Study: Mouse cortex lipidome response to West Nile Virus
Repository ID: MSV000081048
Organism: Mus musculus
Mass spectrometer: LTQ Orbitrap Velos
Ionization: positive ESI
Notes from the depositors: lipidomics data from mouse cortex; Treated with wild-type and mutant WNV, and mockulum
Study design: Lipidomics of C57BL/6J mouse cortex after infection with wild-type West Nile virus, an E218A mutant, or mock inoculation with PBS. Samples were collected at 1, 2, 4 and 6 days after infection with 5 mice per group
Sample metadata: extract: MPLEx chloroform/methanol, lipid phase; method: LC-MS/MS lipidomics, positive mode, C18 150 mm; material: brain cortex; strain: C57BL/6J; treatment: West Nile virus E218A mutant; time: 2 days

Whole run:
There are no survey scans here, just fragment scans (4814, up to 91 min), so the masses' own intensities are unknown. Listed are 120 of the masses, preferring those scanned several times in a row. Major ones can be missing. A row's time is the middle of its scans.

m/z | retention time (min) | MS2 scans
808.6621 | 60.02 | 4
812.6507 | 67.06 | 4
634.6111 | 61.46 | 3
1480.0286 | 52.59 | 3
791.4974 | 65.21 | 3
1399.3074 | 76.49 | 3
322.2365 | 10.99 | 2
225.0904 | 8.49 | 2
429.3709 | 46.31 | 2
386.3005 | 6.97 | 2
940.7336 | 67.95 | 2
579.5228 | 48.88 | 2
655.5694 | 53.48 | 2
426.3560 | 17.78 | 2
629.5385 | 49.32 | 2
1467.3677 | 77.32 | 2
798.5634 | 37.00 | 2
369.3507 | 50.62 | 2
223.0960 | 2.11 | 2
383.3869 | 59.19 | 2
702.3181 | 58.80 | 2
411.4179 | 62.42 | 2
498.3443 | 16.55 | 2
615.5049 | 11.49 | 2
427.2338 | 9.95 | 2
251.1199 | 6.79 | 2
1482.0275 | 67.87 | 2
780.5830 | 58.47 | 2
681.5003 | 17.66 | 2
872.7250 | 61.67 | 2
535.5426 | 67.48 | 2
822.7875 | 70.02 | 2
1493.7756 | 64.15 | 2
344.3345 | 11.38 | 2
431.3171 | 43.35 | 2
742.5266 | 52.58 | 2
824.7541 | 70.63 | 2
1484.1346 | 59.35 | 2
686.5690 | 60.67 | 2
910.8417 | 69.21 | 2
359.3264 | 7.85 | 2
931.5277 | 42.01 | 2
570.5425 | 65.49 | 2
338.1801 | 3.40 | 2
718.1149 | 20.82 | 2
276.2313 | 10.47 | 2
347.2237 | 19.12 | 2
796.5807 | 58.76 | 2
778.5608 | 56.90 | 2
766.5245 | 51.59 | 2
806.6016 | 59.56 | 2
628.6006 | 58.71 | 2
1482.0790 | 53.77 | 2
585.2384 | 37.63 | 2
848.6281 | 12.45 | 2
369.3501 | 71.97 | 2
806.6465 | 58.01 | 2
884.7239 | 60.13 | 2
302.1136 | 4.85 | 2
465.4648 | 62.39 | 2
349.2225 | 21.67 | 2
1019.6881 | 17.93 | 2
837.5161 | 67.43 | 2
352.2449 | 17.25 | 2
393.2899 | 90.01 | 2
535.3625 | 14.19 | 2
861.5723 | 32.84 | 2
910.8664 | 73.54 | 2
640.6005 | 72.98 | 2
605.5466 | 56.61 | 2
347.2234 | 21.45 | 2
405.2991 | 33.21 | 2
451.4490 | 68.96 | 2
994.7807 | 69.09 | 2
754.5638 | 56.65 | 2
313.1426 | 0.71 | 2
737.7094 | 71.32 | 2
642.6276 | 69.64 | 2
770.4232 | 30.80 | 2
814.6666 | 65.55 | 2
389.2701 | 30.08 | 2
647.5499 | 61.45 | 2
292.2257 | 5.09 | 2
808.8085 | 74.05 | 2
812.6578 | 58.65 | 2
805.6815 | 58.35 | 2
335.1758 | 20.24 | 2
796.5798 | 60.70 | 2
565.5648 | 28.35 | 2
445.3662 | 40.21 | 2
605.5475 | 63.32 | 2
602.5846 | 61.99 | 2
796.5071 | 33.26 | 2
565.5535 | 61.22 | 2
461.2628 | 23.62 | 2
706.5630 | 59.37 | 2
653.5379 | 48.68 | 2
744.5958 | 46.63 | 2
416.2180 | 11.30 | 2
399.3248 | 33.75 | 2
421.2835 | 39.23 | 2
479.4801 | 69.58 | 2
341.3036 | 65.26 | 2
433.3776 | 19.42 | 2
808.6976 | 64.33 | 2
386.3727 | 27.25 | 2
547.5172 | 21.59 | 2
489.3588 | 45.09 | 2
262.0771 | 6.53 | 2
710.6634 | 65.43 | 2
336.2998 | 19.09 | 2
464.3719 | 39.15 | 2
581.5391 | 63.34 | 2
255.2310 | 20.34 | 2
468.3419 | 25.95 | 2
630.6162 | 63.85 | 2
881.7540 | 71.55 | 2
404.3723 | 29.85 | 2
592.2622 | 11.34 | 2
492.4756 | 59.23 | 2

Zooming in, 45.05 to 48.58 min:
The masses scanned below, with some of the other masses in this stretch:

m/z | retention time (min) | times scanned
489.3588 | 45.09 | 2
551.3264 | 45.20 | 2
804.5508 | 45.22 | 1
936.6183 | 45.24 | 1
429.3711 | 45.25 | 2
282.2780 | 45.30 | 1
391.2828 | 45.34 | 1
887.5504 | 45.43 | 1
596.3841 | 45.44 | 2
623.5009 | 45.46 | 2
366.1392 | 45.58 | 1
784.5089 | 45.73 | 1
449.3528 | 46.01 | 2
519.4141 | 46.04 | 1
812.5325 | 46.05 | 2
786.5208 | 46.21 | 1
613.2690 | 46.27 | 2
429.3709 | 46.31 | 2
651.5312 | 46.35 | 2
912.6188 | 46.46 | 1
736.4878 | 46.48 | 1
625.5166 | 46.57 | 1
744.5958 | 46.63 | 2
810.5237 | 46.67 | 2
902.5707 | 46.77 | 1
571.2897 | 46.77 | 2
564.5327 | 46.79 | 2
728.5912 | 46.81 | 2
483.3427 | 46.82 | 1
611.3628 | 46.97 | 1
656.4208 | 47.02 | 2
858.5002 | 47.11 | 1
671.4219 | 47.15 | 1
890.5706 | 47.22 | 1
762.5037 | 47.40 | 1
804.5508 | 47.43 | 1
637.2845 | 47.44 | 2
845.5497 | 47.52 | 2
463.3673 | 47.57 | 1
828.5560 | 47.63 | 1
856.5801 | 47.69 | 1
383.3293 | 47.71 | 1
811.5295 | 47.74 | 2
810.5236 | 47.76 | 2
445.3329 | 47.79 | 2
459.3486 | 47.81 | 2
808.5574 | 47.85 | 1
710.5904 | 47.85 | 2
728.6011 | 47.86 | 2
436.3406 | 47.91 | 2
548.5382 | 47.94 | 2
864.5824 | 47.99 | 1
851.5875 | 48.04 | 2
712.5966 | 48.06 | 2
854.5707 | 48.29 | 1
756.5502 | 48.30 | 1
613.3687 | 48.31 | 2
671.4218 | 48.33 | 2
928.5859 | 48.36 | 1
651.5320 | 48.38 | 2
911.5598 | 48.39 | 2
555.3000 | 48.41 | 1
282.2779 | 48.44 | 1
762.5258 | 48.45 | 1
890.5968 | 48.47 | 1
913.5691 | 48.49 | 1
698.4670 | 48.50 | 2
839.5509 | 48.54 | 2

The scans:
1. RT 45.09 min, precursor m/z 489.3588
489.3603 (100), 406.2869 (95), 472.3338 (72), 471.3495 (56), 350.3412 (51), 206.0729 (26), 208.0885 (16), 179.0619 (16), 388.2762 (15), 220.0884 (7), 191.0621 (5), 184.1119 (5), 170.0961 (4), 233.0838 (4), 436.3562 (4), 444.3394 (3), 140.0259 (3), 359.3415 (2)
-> Precursor loses NH3 to 472.3338, H2O to 471.3495. Ranked ion formulas (unconfirmed): C30H50ClN2O+ 0.13.

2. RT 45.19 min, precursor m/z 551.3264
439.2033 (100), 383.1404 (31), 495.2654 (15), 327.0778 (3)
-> [M+H]+ of C34H47O4P; best candidate, uncertain: bis(2,4-ditert-butylphenyl) phenyl phosphate, CC(C)(C)c1ccc(OP(=O)(Oc2ccccc2)Oc2ccc(C(C)(C)C)cc2C(C)(C)C)c(C(C)(C)C)c1. (p = 0.55).
Structure candidates for C34H47O4P [M+H]+, most likely first: 55% bis(2,4-ditert-butylphenyl) phenyl phosphate, CC(C)(C)c1ccc(OP(=O)(Oc2ccccc2)Oc2ccc(C(C)(C)C)cc2C(C)(C)C)c(C(C)(C)C)c1; 45% something else
Peak formulas, by exact mass: 495.2654 C30H40O4P+ (C4H8 lost); 439.2033 C26H32O4P+ (C8H16 lost); 383.1404 C22H24O4P+ (C12H24 lost)

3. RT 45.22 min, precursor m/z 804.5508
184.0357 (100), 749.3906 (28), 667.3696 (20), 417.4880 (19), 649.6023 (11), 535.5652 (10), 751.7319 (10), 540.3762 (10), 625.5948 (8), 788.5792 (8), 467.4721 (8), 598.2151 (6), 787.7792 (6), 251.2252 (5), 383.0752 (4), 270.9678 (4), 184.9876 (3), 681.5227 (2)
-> Likely formula C46H78NO8P ([M+H]+, ion C46H79NO8P+). (p = 0.71).
Peak formulas, by exact mass: 184.0357 C8H8O5+•

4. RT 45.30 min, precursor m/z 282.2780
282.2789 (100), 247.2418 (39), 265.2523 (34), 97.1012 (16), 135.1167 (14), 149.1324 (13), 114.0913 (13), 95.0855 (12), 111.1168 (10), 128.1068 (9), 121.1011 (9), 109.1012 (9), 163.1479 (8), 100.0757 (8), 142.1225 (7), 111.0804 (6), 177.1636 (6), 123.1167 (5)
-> Tentatively the lipid FA 18:1 amide (C18H35NO, [M+H]+). (p = 0.53).
Peak formulas, by exact mass: 282.2789 C18H36NO+ precursor; 265.2523 C18H33O+ (NH3 lost); 247.2418 C18H31+ (H2O + NH3 lost); 149.1324 C11H17+; 142.1225 C8H16NO+ (C10H20 lost); 135.1167 C10H15+; 128.1068 C7H14NO+ (C11H22 lost); 123.1167 C9H15+ (C9H21NO lost); 121.1011 C9H13+; 114.0913 C6H12NO+ (C12H24 lost); 111.1168 C8H15+ (C10H21NO lost); 111.0804 C7H11O+ (C11H25N lost); 109.1012 C8H13+ (C10H23NO lost); 100.0757 C5H10NO+ (C13H26 lost); 97.1012 C7H13+ (C11H23NO lost); 95.0855 C7H11+ (C11H25NO lost)

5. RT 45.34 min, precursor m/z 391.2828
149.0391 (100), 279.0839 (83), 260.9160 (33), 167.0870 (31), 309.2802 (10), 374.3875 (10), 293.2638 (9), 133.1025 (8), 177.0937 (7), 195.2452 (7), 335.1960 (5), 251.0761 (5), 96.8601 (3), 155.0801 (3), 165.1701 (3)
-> Ion formula probably C24H39O4+. A better scan would help confirm this.

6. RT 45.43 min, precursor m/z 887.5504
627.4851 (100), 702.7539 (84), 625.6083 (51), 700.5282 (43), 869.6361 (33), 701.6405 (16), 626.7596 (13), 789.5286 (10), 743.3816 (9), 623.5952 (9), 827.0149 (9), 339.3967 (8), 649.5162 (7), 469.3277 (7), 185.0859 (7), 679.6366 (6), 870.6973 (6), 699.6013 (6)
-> Ion formula probably C47H82O13P+. What was isolated is the M+2 isotope of that ion.

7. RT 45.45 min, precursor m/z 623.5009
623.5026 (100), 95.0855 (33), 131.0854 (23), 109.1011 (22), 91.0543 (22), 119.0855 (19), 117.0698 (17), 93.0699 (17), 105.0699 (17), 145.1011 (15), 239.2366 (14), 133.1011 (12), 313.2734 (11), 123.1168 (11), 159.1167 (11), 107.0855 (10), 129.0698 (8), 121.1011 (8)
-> Likely formula C41H68O5 ([M+H-H2O]+, ion C41H67O4+). (p = 0.96). Likely class: Glycerolipids.
Peak formulas, by exact mass: 623.5026 C41H67O4+ precursor; 313.2734 C19H37O3+; 239.2366 C16H31O+; 159.1167 C12H15+; 145.1011 C11H13+; 133.1011 C10H13+; 131.0854 C10H11+; 129.0698 C10H9+; 123.1168 C9H15+; 121.1011 C9H13+; 119.0855 C9H11+; 117.0698 C9H9+; 109.1011 C8H13+; 107.0855 C8H11+; 105.0699 C8H9+; 95.0855 C7H11+; 93.0699 C7H9+; 91.0543 C7H7+

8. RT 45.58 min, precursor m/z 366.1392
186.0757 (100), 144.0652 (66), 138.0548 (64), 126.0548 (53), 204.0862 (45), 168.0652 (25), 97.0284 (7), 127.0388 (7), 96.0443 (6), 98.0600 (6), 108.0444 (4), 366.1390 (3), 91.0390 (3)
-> Composition C14H24NO10+; not identified further. (p = 1.00).
Peak formulas, by exact mass: 366.1390 C14H24NO10+ precursor; 204.0862 C8H14NO5+ (C6H10O5 lost); 186.0757 C8H12NO4+ (C6H12O6 lost); 168.0652 C8H10NO3+ (C6H14O7 lost); 144.0652 C6H10NO3+; 138.0548 C7H8NO2+; 127.0388 C6H7O3+; 126.0548 C6H8NO2+; 98.0600 C5H8NO+; 97.0284 C5H5O2+; 96.0443 C5H6NO+

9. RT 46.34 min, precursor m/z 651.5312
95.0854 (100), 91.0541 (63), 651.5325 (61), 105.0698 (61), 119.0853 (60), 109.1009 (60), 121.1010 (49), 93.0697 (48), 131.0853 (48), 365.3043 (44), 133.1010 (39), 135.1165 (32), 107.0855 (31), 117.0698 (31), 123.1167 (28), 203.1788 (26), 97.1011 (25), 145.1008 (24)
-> Likely formula C43H72O5 ([M+H-H2O]+, ion C43H71O4+). (p = 0.92).
Peak formulas, by exact mass: 651.5325 C43H71O4+ precursor; 365.3043 C23H41O3+; 203.1788 C15H23+; 145.1008 C11H13+; 135.1165 C10H15+; 133.1010 C10H13+; 131.0853 C10H11+; 123.1167 C9H15+; 121.1010 C9H13+; 119.0853 C9H11+; 117.0698 C9H9+; 109.1009 C8H13+; 107.0855 C8H11+; 105.0698 C8H9+; 97.1011 C7H13+; 95.0854 C7H11+; 93.0697 C7H9+; 91.0541 C7H7+

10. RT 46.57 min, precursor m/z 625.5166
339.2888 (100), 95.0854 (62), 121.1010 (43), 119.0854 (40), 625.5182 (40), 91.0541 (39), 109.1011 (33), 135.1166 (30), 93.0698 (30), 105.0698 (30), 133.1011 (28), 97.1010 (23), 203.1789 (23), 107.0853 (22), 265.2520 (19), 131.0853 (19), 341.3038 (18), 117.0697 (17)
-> Likely formula C41H70O5 ([M+H-H2O]+, ion C41H69O4+). (p = 0.98). Likely class: Glycerolipids.
Peak formulas, by exact mass: 625.5182 C41H69O4+ precursor; 341.3038 C21H41O3+; 339.2888 C21H39O3+; 265.2520 C18H33O+; 203.1789 C15H23+; 135.1166 C10H15+; 133.1011 C10H13+; 131.0853 C10H11+; 121.1010 C9H13+; 119.0854 C9H11+; 117.0697 C9H9+; 109.1011 C8H13+; 107.0853 C8H11+; 105.0698 C8H9+; 97.1010 C7H13+; 95.0854 C7H11+; 93.0698 C7H9+; 91.0541 C7H7+

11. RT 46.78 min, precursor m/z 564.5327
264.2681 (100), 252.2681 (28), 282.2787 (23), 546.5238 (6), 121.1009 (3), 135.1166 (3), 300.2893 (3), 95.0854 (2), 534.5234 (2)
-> Lipid: Cer 18:1;O2/18:1 (C36H69NO3, [M+H]+).
Peak formulas, by exact mass: 546.5238 C36H68NO2+ (H2O lost); 282.2787 C18H36NO+; 264.2681 C18H34N+; 252.2681 C17H34N+

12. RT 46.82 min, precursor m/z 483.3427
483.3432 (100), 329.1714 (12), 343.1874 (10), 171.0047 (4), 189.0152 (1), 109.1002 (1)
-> Likely formula C29H48O4 ([M+Na]+, ion C29H48NaO4+). (p = 0.98). Likely class: Benzene and substituted derivatives.
Structure candidates for C29H48O4 [M+Na]+, most likely first: 27% 1-O-decyl 2-O-undecyl benzene-1,2-dicarboxylate, CCCCCCCCCCCOC(=O)c1ccccc1C(=O)OCCCCCCCCCC; 10% 1-O-decyl 2-O-(9-methyldecyl) benzene-1,2-dicarboxylate, CCCCCCCCCCOC(=O)c1ccccc1C(=O)OCCCCCCCCC(C)C; 7% CC(C)CCCCCCCCOC(=O)c1ccccc1C(=O)OCCCCCCCC(C)C; 5% 2-O-(8-methylnonyl) 1-O-undecyl benzene-1,2-dicarboxylate, CCCCCCCCCCCOC(=O)c1ccccc1C(=O)OCCCCCCCC(C)C; 51% something else
Peak formulas, by exact mass: 483.3432 C29H48NaO4+ precursor; 343.1874 C19H28NaO4+ (C10H20 lost); 329.1714 C18H26NaO4+ (C11H22 lost); 189.0152 C8H6NaO4+; 109.1002 C8H13+

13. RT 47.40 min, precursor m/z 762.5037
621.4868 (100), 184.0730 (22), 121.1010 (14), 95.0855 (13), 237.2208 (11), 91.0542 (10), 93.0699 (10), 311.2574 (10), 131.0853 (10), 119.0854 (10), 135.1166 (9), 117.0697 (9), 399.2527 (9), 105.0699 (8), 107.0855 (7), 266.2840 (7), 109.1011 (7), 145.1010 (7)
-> Composition C43H73NO8P+; not identified further. (p = 1.00).
Peak formulas, by exact mass: 621.4868 C41H65O4+ (C2H8NO4P lost); 399.2527 C25H35O4+; 311.2574 C19H35O3+; 266.2840 C18H36N+; 237.2208 C16H29O+; 184.0730 C5H15NO4P+; 145.1010 C11H13+; 135.1166 C10H15+; 131.0853 C10H11+; 121.1010 C9H13+; 119.0854 C9H11+; 117.0697 C9H9+; 109.1011 C8H13+; 107.0855 C8H11+; 105.0699 C8H9+; 95.0855 C7H11+; 93.0699 C7H9+; 91.0542 C7H7+

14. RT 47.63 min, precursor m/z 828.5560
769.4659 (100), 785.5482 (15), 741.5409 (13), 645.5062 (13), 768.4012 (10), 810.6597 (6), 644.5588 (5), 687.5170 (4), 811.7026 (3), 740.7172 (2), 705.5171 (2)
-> Ion formula probably C41H83NO13P+. This ion alone may not settle the call.

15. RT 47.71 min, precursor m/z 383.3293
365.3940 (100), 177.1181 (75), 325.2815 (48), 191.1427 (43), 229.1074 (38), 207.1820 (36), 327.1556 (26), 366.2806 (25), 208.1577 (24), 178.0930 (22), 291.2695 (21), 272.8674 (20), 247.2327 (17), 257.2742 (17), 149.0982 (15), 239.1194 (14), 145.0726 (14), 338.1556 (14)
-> Composition C27H43O+; not identified further. A better scan would help confirm this. Some main peaks are unassigned, so the spectrum may be mixed.

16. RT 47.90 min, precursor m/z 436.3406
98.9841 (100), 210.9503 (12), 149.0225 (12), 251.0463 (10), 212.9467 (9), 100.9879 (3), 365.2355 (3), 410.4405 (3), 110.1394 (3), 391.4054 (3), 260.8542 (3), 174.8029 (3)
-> Ion formula probably C26H46NO4+. Some main peaks are unassigned, so the spectrum may be mixed.

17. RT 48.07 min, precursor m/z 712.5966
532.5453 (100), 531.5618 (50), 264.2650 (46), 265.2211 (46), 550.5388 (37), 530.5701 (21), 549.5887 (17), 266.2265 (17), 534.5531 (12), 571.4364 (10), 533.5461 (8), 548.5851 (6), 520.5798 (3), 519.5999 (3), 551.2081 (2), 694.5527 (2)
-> Ion formula probably C42H80NO7+. What was isolated is the M+2 isotope of that ion.

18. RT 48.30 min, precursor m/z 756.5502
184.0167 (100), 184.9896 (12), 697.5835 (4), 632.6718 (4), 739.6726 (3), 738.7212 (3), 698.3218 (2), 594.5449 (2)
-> Probably PC 34:3, C42H78NO8P, as [M+H]+. A better scan would help confirm this. (p = 0.81).
Peak formulas, by exact mass: 184.0167 C7H7NO3P+

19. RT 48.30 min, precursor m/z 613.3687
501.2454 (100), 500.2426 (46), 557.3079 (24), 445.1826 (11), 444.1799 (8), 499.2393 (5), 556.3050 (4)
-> Precursor loses C4H8 to 557.3079. Ranked ion formulas (unconfirmed): C36H53O8+ 0.08.

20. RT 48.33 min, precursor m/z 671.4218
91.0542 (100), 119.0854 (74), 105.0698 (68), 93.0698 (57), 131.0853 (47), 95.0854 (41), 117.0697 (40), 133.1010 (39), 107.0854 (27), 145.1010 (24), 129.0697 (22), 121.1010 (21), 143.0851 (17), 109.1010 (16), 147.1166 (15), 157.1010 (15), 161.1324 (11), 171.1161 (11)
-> Fragments with one fitting formula: 171.1161 C13H15+, 161.1324 C12H17+, 157.1010 C12H13+, 147.1166 C11H15+, 145.1010 C11H13+, 143.0851 C11H11+, 133.1010 C10H13+, 131.0853 C10H11+, 129.0697 C10H9+, 121.1010 C9H13+, 119.0854 C9H11+, 117.0697 C9H9+, 109.1010 C8H13+, 107.0854 C8H11+, 105.0698 C8H9+, 95.0854 C7H11+, 93.0698 C7H9+, 91.0542 C7H7+. Ranked ion formulas (unconfirmed): C32H63O14+ 0.18.

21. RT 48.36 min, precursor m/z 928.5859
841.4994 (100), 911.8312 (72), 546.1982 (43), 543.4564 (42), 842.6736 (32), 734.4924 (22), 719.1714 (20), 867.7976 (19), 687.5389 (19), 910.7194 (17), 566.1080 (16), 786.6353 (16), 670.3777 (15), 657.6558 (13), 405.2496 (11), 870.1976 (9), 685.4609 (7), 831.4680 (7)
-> Ion formula probably C49H87NO13P+. This ion alone may not settle the call.

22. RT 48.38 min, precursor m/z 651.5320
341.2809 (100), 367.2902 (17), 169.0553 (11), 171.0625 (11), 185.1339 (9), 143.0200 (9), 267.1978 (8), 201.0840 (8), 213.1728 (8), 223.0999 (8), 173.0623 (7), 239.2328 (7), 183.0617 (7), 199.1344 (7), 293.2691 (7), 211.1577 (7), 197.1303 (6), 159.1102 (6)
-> Ion formula probably C43H71O4+. A better scan would help confirm this.

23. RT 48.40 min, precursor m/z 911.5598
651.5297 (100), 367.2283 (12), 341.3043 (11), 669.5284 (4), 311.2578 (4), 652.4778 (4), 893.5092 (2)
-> Likely formula C49H83O13P ([M+H]+, ion C49H84O13P+). A better scan would help confirm this. (p = 0.71).
Peak formulas, by exact mass: 669.5284 C39H73O8+; 651.5297 C36H76O7P+; 367.2283 C24H31O3+; 341.3043 C21H41O3+; 311.2578 C19H35O3+

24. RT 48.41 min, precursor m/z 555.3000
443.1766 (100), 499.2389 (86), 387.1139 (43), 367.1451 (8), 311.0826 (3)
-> Likely formula C36H43O3P ([M+H]+, ion C36H44O3P+). (p = 0.86).
Peak formulas, by exact mass: 499.2389 C32H36O3P+ (C4H8 lost); 443.1766 C28H28O3P+ (C8H16 lost); 387.1139 C24H20O3P+ (C12H24 lost); 367.1451 C22H24O3P+ (C14H20 lost)

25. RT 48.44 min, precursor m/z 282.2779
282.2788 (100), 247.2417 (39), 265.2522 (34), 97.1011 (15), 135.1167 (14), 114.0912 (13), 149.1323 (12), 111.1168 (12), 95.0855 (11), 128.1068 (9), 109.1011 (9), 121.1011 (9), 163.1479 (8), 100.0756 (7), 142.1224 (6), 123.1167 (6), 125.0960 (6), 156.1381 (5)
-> Tentatively the lipid FA 18:1 amide (C18H35NO, [M+H]+). (p = 0.53).
Peak formulas, by exact mass: 282.2788 C18H36NO+ precursor; 265.2522 C18H33O+ (NH3 lost); 247.2417 C18H31+ (H2O + NH3 lost); 156.1381 C9H18NO+ (C9H18 lost); 149.1323 C11H17+; 142.1224 C8H16NO+ (C10H20 lost); 135.1167 C10H15+; 128.1068 C7H14NO+ (C11H22 lost); 125.0960 C8H13O+ (C10H23N lost); 123.1167 C9H15+ (C9H21NO lost); 121.1011 C9H13+; 114.0912 C6H12NO+ (C12H24 lost); 111.1168 C8H15+ (C10H21NO lost); 109.1011 C8H13+ (C10H23NO lost); 100.0756 C5H10NO+ (C13H26 lost); 97.1011 C7H13+ (C11H23NO lost); 95.0855 C7H11+ (C11H25NO lost)

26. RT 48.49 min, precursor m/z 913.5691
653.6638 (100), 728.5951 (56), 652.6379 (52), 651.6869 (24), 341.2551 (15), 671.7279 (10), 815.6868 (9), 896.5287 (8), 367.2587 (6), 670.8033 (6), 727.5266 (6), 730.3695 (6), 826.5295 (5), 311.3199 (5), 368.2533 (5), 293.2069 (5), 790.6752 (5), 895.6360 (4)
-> Ion formula probably C49H84O13P+. What was isolated is the M+2 isotope of that ion.

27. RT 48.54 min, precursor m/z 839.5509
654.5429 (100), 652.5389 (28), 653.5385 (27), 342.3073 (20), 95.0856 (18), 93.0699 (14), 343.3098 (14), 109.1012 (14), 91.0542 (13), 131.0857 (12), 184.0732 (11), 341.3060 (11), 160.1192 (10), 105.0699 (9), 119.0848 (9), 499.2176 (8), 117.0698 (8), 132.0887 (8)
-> Fragments with one fitting formula: 131.0857 C10H11+, 119.0848 C9H11+, 117.0698 C9H9+, 109.1012 C8H13+, 105.0699 C8H9+, 95.0856 C7H11+, 93.0699 C7H9+, 91.0542 C7H7+.

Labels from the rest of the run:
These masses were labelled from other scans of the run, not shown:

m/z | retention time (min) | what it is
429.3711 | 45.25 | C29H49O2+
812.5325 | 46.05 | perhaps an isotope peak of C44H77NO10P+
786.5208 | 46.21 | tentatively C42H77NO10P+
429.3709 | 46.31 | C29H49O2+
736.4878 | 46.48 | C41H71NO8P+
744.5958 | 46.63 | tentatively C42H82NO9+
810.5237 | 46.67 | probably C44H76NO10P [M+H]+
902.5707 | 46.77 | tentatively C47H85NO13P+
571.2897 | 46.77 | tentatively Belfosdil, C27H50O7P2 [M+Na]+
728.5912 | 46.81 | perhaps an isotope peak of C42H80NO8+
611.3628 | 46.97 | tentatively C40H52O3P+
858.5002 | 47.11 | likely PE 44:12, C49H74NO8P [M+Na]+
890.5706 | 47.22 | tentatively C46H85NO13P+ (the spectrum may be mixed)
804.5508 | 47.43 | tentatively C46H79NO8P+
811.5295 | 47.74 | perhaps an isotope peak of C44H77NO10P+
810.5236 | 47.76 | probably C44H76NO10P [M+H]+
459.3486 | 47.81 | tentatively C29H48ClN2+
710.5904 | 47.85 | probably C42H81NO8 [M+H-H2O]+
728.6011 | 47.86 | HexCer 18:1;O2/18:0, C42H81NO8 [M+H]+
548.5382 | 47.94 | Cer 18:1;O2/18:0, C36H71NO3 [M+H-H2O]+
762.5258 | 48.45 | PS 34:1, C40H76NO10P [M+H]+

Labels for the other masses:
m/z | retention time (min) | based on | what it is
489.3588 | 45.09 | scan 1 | unknown
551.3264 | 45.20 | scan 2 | tentatively bis(2,4-ditert-butylphenyl) phenyl phosphate, C34H47O4P [M+H]+, usually a lab contaminant
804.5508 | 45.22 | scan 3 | probably C46H78NO8P [M+H]+
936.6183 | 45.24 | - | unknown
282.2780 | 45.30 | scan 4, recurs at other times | tentatively FA 18:1 amide, C18H35NO [M+H]+, usually a lab contaminant (perhaps background, or a peak's tail)
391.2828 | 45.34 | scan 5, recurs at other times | tentatively C24H39O4+ (perhaps background, or a peak's tail)
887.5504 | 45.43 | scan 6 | perhaps an isotope peak of C47H82O13P+
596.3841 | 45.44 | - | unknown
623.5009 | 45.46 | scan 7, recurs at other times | probably C41H68O5 [M+H-H2O]+ (perhaps background, or a peak's tail)
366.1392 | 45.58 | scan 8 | C14H24NO10+
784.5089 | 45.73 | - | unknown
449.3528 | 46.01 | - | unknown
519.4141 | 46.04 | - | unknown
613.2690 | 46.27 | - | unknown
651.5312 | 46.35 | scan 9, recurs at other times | probably C43H72O5 [M+H-H2O]+ (perhaps background, or a peak's tail)
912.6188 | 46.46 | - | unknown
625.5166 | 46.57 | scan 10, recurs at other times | probably C41H70O5 [M+H-H2O]+ (perhaps background, or a peak's tail)
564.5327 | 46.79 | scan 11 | Cer 18:1;O2/18:1, C36H69NO3 [M+H]+
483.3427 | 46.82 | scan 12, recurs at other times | probably C29H48O4 [M+Na]+ (perhaps background, or a peak's tail)
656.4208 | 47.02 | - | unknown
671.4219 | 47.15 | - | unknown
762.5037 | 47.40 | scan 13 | C43H73NO8P+
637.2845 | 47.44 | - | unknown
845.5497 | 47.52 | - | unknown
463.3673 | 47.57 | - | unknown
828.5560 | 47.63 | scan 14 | tentatively C41H83NO13P+
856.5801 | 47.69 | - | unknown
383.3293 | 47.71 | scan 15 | probably C27H43O+ (the spectrum may be mixed)
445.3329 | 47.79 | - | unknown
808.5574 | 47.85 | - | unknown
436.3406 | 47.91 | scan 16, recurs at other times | tentatively C26H46NO4+ (the spectrum may be mixed) (perhaps background, or a peak's tail)
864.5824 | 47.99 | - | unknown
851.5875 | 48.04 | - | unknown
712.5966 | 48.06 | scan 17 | perhaps an isotope peak of C42H80NO7+
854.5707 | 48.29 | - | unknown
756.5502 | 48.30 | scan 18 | likely PC 34:3, C42H78NO8P [M+H]+
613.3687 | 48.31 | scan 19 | unknown
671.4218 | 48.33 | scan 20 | unknown
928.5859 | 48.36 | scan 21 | tentatively C49H87NO13P+
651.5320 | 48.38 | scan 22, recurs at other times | tentatively C43H71O4+ (perhaps background, or a peak's tail)
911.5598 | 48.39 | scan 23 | probably C49H83O13P [M+H]+
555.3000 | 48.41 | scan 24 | probably C36H43O3P [M+H]+
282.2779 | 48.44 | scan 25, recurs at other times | tentatively FA 18:1 amide, C18H35NO [M+H]+, usually a lab contaminant (perhaps background, or a peak's tail)
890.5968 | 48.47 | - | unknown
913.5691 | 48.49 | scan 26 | perhaps an isotope peak of C49H84O13P+
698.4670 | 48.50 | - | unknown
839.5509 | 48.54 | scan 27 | unknown